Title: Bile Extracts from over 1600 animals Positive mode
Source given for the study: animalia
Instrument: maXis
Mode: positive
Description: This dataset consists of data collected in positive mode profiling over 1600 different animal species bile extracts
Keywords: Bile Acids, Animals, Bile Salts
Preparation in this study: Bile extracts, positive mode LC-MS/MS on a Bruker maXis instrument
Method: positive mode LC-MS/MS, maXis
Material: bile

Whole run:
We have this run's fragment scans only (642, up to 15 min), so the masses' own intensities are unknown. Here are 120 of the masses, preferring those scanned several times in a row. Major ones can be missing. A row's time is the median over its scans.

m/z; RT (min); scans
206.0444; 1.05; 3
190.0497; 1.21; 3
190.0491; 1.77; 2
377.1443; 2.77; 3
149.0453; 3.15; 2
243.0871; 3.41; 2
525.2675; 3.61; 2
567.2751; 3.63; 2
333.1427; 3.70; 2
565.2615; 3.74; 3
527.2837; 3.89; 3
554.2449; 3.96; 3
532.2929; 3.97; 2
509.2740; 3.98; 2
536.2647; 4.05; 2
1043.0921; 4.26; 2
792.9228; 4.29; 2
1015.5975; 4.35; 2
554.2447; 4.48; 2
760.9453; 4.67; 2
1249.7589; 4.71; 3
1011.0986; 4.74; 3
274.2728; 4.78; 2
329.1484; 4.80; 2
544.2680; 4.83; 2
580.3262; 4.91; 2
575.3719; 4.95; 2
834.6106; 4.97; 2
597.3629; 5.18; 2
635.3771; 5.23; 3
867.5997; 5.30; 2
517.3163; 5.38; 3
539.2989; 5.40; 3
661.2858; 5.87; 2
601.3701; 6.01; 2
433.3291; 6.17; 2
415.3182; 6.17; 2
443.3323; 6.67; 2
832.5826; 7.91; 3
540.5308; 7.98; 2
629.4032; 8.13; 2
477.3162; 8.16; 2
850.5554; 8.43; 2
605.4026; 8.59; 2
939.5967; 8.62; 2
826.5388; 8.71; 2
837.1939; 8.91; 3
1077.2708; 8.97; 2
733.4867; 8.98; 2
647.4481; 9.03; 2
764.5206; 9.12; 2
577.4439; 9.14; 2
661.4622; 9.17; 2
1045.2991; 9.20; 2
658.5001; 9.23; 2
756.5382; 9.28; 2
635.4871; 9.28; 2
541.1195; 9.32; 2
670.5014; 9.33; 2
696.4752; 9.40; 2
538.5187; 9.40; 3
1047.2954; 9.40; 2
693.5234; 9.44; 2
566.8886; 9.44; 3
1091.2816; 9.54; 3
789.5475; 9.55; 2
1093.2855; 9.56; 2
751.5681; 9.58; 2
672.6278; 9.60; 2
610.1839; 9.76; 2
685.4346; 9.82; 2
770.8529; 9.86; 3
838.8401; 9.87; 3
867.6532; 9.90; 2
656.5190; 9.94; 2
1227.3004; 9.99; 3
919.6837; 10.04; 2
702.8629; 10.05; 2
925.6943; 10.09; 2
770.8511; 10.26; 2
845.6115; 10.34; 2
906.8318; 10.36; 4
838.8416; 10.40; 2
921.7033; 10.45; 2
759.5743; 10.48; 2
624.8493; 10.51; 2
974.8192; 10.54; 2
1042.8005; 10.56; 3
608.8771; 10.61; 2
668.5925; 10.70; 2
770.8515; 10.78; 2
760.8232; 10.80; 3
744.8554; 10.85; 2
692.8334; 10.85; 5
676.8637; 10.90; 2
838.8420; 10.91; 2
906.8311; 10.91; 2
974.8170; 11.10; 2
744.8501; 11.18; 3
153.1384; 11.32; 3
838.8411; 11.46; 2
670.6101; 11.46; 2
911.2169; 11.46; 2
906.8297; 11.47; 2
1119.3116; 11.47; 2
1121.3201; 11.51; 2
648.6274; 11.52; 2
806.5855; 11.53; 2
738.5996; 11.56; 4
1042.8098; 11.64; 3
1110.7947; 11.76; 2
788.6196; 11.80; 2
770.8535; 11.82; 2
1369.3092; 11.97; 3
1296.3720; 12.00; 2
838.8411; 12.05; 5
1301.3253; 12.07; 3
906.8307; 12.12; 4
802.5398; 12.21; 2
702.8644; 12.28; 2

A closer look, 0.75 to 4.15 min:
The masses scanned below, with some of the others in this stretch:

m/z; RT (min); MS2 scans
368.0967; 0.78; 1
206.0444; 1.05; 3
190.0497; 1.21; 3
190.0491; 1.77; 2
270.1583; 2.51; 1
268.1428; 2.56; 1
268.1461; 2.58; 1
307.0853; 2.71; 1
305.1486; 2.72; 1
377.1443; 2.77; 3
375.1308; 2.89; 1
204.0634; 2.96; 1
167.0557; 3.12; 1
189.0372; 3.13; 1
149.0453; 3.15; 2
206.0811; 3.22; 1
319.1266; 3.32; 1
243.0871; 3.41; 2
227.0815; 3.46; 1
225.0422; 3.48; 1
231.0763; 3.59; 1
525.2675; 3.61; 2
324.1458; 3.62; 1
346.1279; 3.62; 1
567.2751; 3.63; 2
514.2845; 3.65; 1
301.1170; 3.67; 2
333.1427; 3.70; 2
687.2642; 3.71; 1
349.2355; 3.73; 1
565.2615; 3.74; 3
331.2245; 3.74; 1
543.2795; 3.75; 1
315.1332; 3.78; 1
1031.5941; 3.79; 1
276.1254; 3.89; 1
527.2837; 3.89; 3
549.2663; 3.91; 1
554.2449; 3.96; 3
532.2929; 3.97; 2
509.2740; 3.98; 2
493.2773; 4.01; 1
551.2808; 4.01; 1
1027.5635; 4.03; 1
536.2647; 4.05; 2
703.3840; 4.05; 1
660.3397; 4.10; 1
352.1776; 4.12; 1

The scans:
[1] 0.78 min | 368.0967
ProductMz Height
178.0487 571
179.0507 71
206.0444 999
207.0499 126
Peaks explained: 206.0444 C10H8NO4+, 178.0487 C9H8NO3+. Ion C16H18NO9+, likely [M+H]+ of C16H17NO9; structure open. Estimated probability 0.97.
Ranked candidates for C16H17NO9 [M+H]+: 0.19 Xanthurenate-8-O-glucoside, O=C(O)c1cc(O)c2cccc(OC3OC(CO)C(O)C(O)C3O)c2n1; 0.03 O=C(O)c1cc(OC2OC(CO)C(O)C(O)C2O)c2cccc(O)c2n1; 0.78 something else

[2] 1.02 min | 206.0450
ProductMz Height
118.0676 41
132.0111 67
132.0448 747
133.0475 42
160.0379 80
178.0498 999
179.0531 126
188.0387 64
Peaks explained: 178.0498 C9H8NO3+, 132.0448 C8H6NO+. Level 2: xanthurenic acid | C10H7NO4 | [M+H]+ | O=C(O)c1cc(=O)c2cccc(O)c2[nH]1

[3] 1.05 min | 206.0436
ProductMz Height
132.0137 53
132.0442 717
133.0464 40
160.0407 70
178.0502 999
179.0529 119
Assigned product ions: 178.0502 C9H8NO3+, 160.0407 C9H6NO2+, 132.0442 C8H6NO+. C10H7NO4, seen as [M+H]+. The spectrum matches xanthurenic acid, c12cccc(O)c1[nH]c(C(=O)O)cc2=O (MSI level 2). Stereochemistry is not determined.

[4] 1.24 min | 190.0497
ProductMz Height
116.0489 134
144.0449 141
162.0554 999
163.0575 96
Mass differences fit CO to 162.0554, CH2O2 to 144.0449, C2H2O3 to 116.0489. Fragments: 162.0554 C9H8NO2+, 144.0449 C9H6NO+, 116.0489 C8H6N+. Likely Kynurenic acid, O=C(O)c1cc(=O)c2ccccc2[nH]1 (C10H7NO3, [M+H]+). Estimated probability 0.80.
Ranked candidates for C10H7NO3 [M+H]+: 0.80 Kynurenic acid, O=C(O)c1cc(=O)c2ccccc2[nH]1; 0.05 8-hydroxy-2-quinolinecarboxylic acid, O=C(O)c1ccc2cccc(O)c2n1; 0.15 something else

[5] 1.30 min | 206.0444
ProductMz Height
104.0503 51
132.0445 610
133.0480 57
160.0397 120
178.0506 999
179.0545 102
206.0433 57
Assigned product ions: 178.0506 C9H8NO3+, 160.0397 C9H6NO2+, 132.0445 C8H6NO+. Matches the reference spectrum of xanthurenic acid. Formula C10H7NO4, ion [M+H]+, structure O=C(O)c1cc(=O)c2cccc(O)c2[nH]1. Regioisomers cannot be ruled out by MS2.

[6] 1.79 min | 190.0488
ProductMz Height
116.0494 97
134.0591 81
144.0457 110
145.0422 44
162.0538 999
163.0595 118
Mass differences fit CO to 162.0538. Peaks explained: 162.0538 C9H8NO2+, 144.0457 C9H6NO+, 116.0494 C8H6N+. Likely Kynurenic acid, O=C(O)c1cc(=O)c2ccccc2[nH]1 (C10H7NO3, [M+H]+). Estimated probability 0.80.
Ranked candidates for C10H7NO3 [M+H]+: 0.80 Kynurenic acid, O=C(O)c1cc(=O)c2ccccc2[nH]1; 0.05 8-hydroxy-2-quinolinecarboxylic acid, O=C(O)c1ccc2cccc(O)c2n1; 0.15 something else

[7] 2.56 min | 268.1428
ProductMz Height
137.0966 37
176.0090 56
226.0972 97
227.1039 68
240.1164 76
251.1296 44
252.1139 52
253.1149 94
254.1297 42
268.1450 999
Mass differences fit C3H6 to 226.0972. Tentative composition C16H18N3O+. A better scan would help confirm this.

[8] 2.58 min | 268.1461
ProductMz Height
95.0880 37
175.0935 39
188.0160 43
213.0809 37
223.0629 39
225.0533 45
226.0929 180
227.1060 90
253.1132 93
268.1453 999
Tentative composition C16H18N3O+. A better scan would help confirm this.

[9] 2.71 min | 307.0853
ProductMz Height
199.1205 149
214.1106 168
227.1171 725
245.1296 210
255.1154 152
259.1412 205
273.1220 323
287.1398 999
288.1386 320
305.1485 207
Tentative composition C13H15N4O3S+. Much of the strong signal is not assigned to this ion.

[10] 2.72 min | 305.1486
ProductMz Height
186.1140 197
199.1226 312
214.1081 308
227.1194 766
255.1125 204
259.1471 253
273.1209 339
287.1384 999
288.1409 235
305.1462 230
Mass differences fit H2O to 287.1384, CH4O to 273.1209. Peaks explained: 287.1384 C16H19N2O3+, 227.1194 C14H15N2O+. Tentative composition C16H21N2O4+. Estimated probability 0.58.

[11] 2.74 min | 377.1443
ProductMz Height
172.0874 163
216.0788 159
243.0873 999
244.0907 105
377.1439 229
Assigned ions: 216.0788 C16H10N+, 172.0874 C10H10N3+. Level 3: C17H20N4O6 | [M+H]+ | Riboflavin or isomer | Cc1cc2nc3c(=O)[nH]c(=O)nc-3n(CC(O)C(O)C(O)CO)c2cc1C

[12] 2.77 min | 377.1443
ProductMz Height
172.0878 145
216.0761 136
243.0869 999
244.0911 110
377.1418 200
Fragment formulas: 216.0761 C11H10N3O2+, 172.0878 C10H10N3+. Best structure, with high confidence: Riboflavin, Cc1cc2nc3c(=O)[nH]c(=O)nc-3n(CC(O)C(O)C(O)CO)c2cc1C (C17H20N4O6, [M+H]+). Estimated probability 0.93.
Ranked candidates for C17H20N4O6 [M+H]+: 0.93 Riboflavin, Cc1cc2nc3c(=O)[nH]c(=O)nc-3n(CC(O)C(O)C(O)CO)c2cc1C; 0.07 something else

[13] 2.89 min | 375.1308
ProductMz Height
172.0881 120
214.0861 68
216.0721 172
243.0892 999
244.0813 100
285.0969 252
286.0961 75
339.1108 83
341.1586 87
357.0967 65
Mass differences fit C5H8O4 to 243.0892. Ion C17H19N4O6+, likely [M+H]+ of C17H18N4O6; structure open. A better scan would help confirm this. Estimated probability 0.90.
Ranked candidates for C17H18N4O6 [M+H]+: 0.24 Cc1cc2nc3c(=O)[nH]c(=O)nc-3n(CC(O)C(O)C(=O)CO)c2cc1C; 0.06 Cc1cc2nc3c(=O)[nH]c(=O)nc-3n(CC3OC(O)C(O)C3O)c2cc1C; 0.70 something else

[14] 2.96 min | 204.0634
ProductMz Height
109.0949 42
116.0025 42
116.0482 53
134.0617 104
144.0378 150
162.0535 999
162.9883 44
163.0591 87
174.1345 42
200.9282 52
Mass differences fit C2H2O to 162.0535. Ion C11H10NO3+, likely [M+H]+ of C11H9NO3; structure open. A better scan would help confirm this. Estimated probability 0.89.
Ranked candidates for C11H9NO3 [M+H]+: 0.12 (2-oxo-1H-quinolin-8-yl) acetate, CC(=O)Oc1cccc2ccc(=O)[nH]c12; 0.88 something else

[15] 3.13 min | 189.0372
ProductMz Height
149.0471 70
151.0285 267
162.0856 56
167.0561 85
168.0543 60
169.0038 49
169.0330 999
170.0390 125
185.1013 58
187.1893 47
Tentative composition C5H10NaO6+. This ion alone may not settle the call. Much of the strong signal is not assigned to this ion.

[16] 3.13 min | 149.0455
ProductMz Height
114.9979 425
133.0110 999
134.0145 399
Tentative composition C5H9O5+. This ion alone may not settle the call. Much of the strong signal is not assigned to this ion.

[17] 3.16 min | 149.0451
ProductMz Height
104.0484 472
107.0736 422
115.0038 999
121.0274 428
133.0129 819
Fragments: 133.0129 C4H5O5+, 115.0038 C4H3O4+. Tentative composition C5H9O5+. Estimated probability 0.51.

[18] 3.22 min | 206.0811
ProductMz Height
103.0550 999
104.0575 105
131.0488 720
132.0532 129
Assigned ions: 131.0488 C9H7O+, 103.0550 C8H7+. Ion formula C11H12NO3+; adduct and structure open. Estimated probability 0.92.

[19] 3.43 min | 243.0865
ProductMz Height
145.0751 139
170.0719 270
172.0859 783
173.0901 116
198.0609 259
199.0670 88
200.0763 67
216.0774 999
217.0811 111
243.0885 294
Assigned ions: 216.0774 C11H10N3O2+, 172.0859 C10H10N3+. C12H10N4O2, seen as [M+H]+. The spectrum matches lumichrome, c1(C)cc2nc3c(=O)[nH]c(=O)[nH]c3nc2cc1C (MSI level 2).

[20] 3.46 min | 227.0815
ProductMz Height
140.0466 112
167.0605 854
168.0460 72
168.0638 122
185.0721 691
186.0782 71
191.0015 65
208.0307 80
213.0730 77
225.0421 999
Mass differences fit C2H2O to 185.0721, C2H4O2 to 167.0605. Ion C13H11N2O2+, likely [M+H]+ of C13H10N2O2; structure open. A better scan would help confirm this. Estimated probability 0.90.
Ranked candidates for C13H10N2O2 [M+H]+: 0.41 methyl 9H-pyrido[3,4-b]indole-3-carboxylate, COC(=O)c1cc2c(cn1)[nH]c1ccccc12; 0.16 COC(=O)c1nccc2c1[nH]c1ccccc12; 0.43 something else

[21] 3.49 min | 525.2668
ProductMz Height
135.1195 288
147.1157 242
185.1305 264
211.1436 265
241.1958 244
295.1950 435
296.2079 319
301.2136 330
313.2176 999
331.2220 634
Assigned product ions: 313.2176 C21H29O2+, 301.2136 C20H29O2+. Tentative composition C27H41O10+. Estimated probability 0.59.
Ranked candidates for C27H40O10 [M+H]+: 0.30 CC12CC(=O)C3C(CCC4CC(OC5OC(C(=O)O)C(O)C(O)C5O)CCC43C)C1CCC2C(=O)CO; 0.70 something else

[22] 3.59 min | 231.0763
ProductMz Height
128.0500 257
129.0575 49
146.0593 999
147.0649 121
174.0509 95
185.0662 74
Ranked ion formulas (unconfirmed): C12H11N2O3+ 0.75. The first would be C12H10N2O3 as [M+H]+. If C12H11N2O3+: assigned product ions: 146.0593 C9H8NO+, 128.0500 C9H6N+. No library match.

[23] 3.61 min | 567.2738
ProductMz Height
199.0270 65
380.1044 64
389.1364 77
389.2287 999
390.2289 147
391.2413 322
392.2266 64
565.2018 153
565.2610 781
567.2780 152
Mass differences fit C6H8O6 to 391.2413. Ion C27H44NaO11+, likely [M+Na]+ of C27H44O11; structure open. A better scan would help confirm this. Estimated probability 0.81.

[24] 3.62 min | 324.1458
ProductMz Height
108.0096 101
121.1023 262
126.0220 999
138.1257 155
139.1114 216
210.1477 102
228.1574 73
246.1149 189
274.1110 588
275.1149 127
Fragment formulas: 274.1110 C12H20NO4S+, 139.1114 C9H15O+, 126.0220 C2H8NO3S+, 121.1023 C9H13+. Tentative composition C13H26NO6S+. Estimated probability 0.59.
Ranked candidates for C13H25NO6S [M+H]+: 0.10 COC(=O)CCCCCCCCC(=O)NCCS(=O)(=O)O (in silico); 0.03 O=C(O)CCCCCCCCCC(=O)NCCS(=O)(=O)O (in silico); 0.87 something else

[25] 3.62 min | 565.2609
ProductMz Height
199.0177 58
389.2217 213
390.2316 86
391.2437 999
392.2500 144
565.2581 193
Tentative composition C27H42NaO11+. A better scan would help confirm this. Estimated probability 0.83.

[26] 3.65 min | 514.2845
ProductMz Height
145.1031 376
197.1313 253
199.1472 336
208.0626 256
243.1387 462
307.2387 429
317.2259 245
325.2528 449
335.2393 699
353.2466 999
Assigned product ions: 353.2466 C24H33O2+, 307.2387 C23H31+, 199.1472 C15H19+, 145.1031 C8H17S+. Likely CC(CCC(=O)NCCS(=O)(=O)O)C1CCC2C3C(O)CC4CC(O)CCC4(C)C3CC(=O)C12C (C26H43NO7S, [M+H]+). Estimated probability 0.75.
Ranked candidates for C26H43NO7S [M+H]+: 0.75 CC(CCC(=O)NCCS(=O)(=O)O)C1CCC2C3C(O)CC4CC(O)CCC4(C)C3CC(=O)C12C; 0.25 something else

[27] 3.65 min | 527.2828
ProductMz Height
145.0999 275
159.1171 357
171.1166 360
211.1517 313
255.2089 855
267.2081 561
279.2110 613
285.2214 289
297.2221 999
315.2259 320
Assigned ions: 297.2221 C21H29O+, 279.2110 C21H27+, 267.2081 C20H27+, 255.2089 C19H27+, 171.1166 C13H15+, 159.1171 C12H15+. Ion C27H43O10+, likely [M+H]+ of C27H42O10; structure open. Estimated probability 0.84.

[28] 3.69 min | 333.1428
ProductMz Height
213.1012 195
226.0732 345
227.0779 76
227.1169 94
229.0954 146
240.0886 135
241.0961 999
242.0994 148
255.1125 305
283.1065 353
Assigned ions: 283.1065 C16H15N2O3+, 255.1125 C15H15N2O2+, 241.0961 C14H13N2O2+. Ion C17H21N2O5+, likely [M+H]+ of C17H20N2O5; structure open. Estimated probability 0.93.

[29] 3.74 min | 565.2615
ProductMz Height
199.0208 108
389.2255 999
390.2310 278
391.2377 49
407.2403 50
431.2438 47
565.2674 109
Assigned ions: 389.2255 C21H34NaO5+, 199.0208 C6H8NaO6+. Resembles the [M+Na]+ spectrum of Cholic acid glucuronide (CC(CCC(=O)O)C1CCC2C3C(O)CC4CC(OC5OC(C(=O)O)C(O)C(O)C5O)CCC4(C)C3CC(O)C12C, m/z 607.3089); the precursor differs by -C3H6. So [M+Na]+ of C27H42O11. Treat the relationship as a lead only.

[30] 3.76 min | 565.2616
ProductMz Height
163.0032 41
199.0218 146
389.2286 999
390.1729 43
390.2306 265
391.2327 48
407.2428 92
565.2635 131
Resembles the [M+Na]+ spectrum of Cholic acid glucuronide (CC(CCC(=O)O)C1CCC2C3C(O)CC4CC(OC5OC(C(=O)O)C(O)C(O)C5O)CCC4(C)C3CC(O)C12C, m/z 607.3089); the precursor differs by -C3H6. That gives C27H42O11 ([M+Na]+). The scaffold is a hypothesis.

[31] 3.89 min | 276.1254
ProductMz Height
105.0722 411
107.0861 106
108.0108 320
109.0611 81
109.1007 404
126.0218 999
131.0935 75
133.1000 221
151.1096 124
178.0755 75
Fragment formulas: 126.0218 C2H8NO3S+, 105.0722 C5H13S+. A weak lead: FA 10:2 amide of taurine, C12H21NO4S, [M+H]+. Estimated probability 0.58.

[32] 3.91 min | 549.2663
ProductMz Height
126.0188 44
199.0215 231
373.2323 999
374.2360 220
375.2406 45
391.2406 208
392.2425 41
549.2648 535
This mass peaks at the same time as that of scan 27, and the two masses fit one molecule, C27H42O10, as [M+H]+ there and [M+Na]+ here. That would make the ion C27H42NaO10+.

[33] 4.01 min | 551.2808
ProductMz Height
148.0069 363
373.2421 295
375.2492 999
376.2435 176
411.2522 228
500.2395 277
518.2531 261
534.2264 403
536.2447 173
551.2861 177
Mass differences fit C6H8O6 to 375.2492. Tentative composition C27H44NaO10+. A better scan would help confirm this. Estimated probability 0.78.

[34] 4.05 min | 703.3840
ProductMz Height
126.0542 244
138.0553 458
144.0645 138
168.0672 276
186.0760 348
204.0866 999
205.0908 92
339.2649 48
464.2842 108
Assigned ions: 204.0866 C8H14NO5+, 138.0553 C7H8NO2+. Tentatively CC(=O)NC1C(OC2CCC3(C)C(C2)CC(O)C2C3CCC3(C)C(C(C)CCC(=O)NCCS(=O)(=O)O)CCC23)OC(CO)C(O)C1O or a related isomer (C34H58N2O11S, [M+H]+). Estimated probability 0.52.
Ranked candidates for C34H58N2O11S [M+H]+: 0.36 CC(=O)NC1C(OC2CCC3(C)C(C2)CC(O)C2C3CCC3(C)C(C(C)CCC(=O)NCCS(=O)(=O)O)CCC23)OC(CO)C(O)C1O; 0.10 CC(=O)NC1C(OC2CCC3(C)C(CCC4C3CC(O)C3(C)C(C(C)CCC(=O)NCCS(=O)(=O)O)CCC43)C2)OC(CO)C(O)C1O; 0.05 CC(=O)NC1C(OC2CC3CC(O)CCC3(C)C3CCC4(C)C(C(C)CCC(=O)NCCS(=O)(=O)O)CCC4C23)OC(CO)C(O)C1O (in silico); 0.49 something else

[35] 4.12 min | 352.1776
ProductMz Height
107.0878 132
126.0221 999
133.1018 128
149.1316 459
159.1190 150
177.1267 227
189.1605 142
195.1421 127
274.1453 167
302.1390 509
Fragment formulas: 302.1390 C14H24NO4S+, 149.1316 C11H17+, 126.0221 C2H8NO3S+. Tentative composition C15H30NO6S+. Estimated probability 0.58.

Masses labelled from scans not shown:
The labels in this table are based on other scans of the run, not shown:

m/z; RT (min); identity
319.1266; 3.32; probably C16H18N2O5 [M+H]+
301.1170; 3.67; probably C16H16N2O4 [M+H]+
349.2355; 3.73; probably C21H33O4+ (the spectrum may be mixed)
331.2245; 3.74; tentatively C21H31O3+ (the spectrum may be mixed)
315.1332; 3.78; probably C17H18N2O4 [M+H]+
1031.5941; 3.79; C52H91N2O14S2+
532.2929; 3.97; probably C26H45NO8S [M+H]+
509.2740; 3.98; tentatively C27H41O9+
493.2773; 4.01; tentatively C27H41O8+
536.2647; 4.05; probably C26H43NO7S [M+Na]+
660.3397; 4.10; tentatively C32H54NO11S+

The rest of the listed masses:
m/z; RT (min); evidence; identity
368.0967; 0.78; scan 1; probably C16H17NO9 [M+H]+
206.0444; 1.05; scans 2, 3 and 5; putatively xanthurenic acid, C10H7NO4 [M+H]+
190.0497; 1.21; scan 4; likely Kynurenic acid, C10H7NO3 [M+H]+
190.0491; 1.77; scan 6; likely Kynurenic acid, C10H7NO3 [M+H]+
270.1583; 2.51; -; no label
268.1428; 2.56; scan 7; tentatively C16H18N3O+
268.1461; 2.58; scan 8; tentatively C16H18N3O+
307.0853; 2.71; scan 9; tentatively C13H15N4O3S+ (the spectrum may be mixed)
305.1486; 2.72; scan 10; tentatively C16H21N2O4+
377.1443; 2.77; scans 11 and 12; Riboflavin, C17H20N4O6 [M+H]+
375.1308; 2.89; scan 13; probably C17H18N4O6 [M+H]+
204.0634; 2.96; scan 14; probably C11H9NO3 [M+H]+
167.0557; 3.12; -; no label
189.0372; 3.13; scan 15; tentatively C5H10NaO6+ (the spectrum may be mixed)
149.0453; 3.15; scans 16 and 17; tentatively C5H9O5+ (the spectrum may be mixed)
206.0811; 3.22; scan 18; C11H12NO3+
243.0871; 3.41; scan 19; putatively lumichrome, C12H10N4O2 [M+H]+
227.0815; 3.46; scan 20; probably C13H10N2O2 [M+H]+
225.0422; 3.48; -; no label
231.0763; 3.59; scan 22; no label
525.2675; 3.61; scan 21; tentatively C27H41O10+
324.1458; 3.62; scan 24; tentatively C13H26NO6S+
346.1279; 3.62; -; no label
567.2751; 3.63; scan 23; probably C27H44O11 [M+Na]+
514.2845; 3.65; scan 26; likely CC(CCC(=O)NCCS(=O)(=O)O)C1CCC2C3C(O)CC4CC(O)CCC4(C)C3CC(=O)C12C, C26H43NO7S [M+H]+
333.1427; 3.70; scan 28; probably C17H20N2O5 [M+H]+
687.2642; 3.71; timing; probably [2M+Na]+ of the molecule that gives 333.1427 (C17H20N2O5)
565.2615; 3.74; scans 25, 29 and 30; probably C27H42O11 [M+Na]+
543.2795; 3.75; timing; probably [M+H]+ of the molecule that gives 565.2615 (C27H42O11)
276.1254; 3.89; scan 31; tentatively FA 10:2 amide of taurine, C12H21NO4S [M+H]+
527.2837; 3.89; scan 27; probably C27H42O10 [M+H]+
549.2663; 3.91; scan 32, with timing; probably [M+Na]+ of the molecule that gives 527.2837 (C27H42O10)
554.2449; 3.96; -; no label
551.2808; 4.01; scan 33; tentatively C27H44NaO10+
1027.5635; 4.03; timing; probably [2M+H]+ of the molecule that gives 536.2647 (C26H43NO7S)
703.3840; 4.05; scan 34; tentatively CC(=O)NC1C(OC2CCC3(C)C(C2)CC(O)C2C3CCC3(C)C(C(C)CCC(=O)NCCS(=O)(=O)O)CCC23)OC(CO)C(O)C1O or an isomer, C34H58N2O11S [M+H]+
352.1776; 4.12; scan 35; tentatively C15H30NO6S+

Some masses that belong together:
- At 3.70 min, 2 masses probably come from one molecule, C17H20N2O5: 333.1427 [M+H]+ and 687.2642 [2M+Na]+.
- At 3.74 min, 2 masses probably come from one molecule, C27H42O11: 565.2615 [M+Na]+ and 543.2795 [M+H]+.
- At 3.89 min, 2 masses probably come from one molecule, C27H42O10: 527.2837 [M+H]+ and 549.2663 [M+Na]+.
- At 4.05 min, 2 masses probably come from one molecule, C26H43NO7S: 536.2647 [M+Na]+ and 1027.5635 [2M+H]+.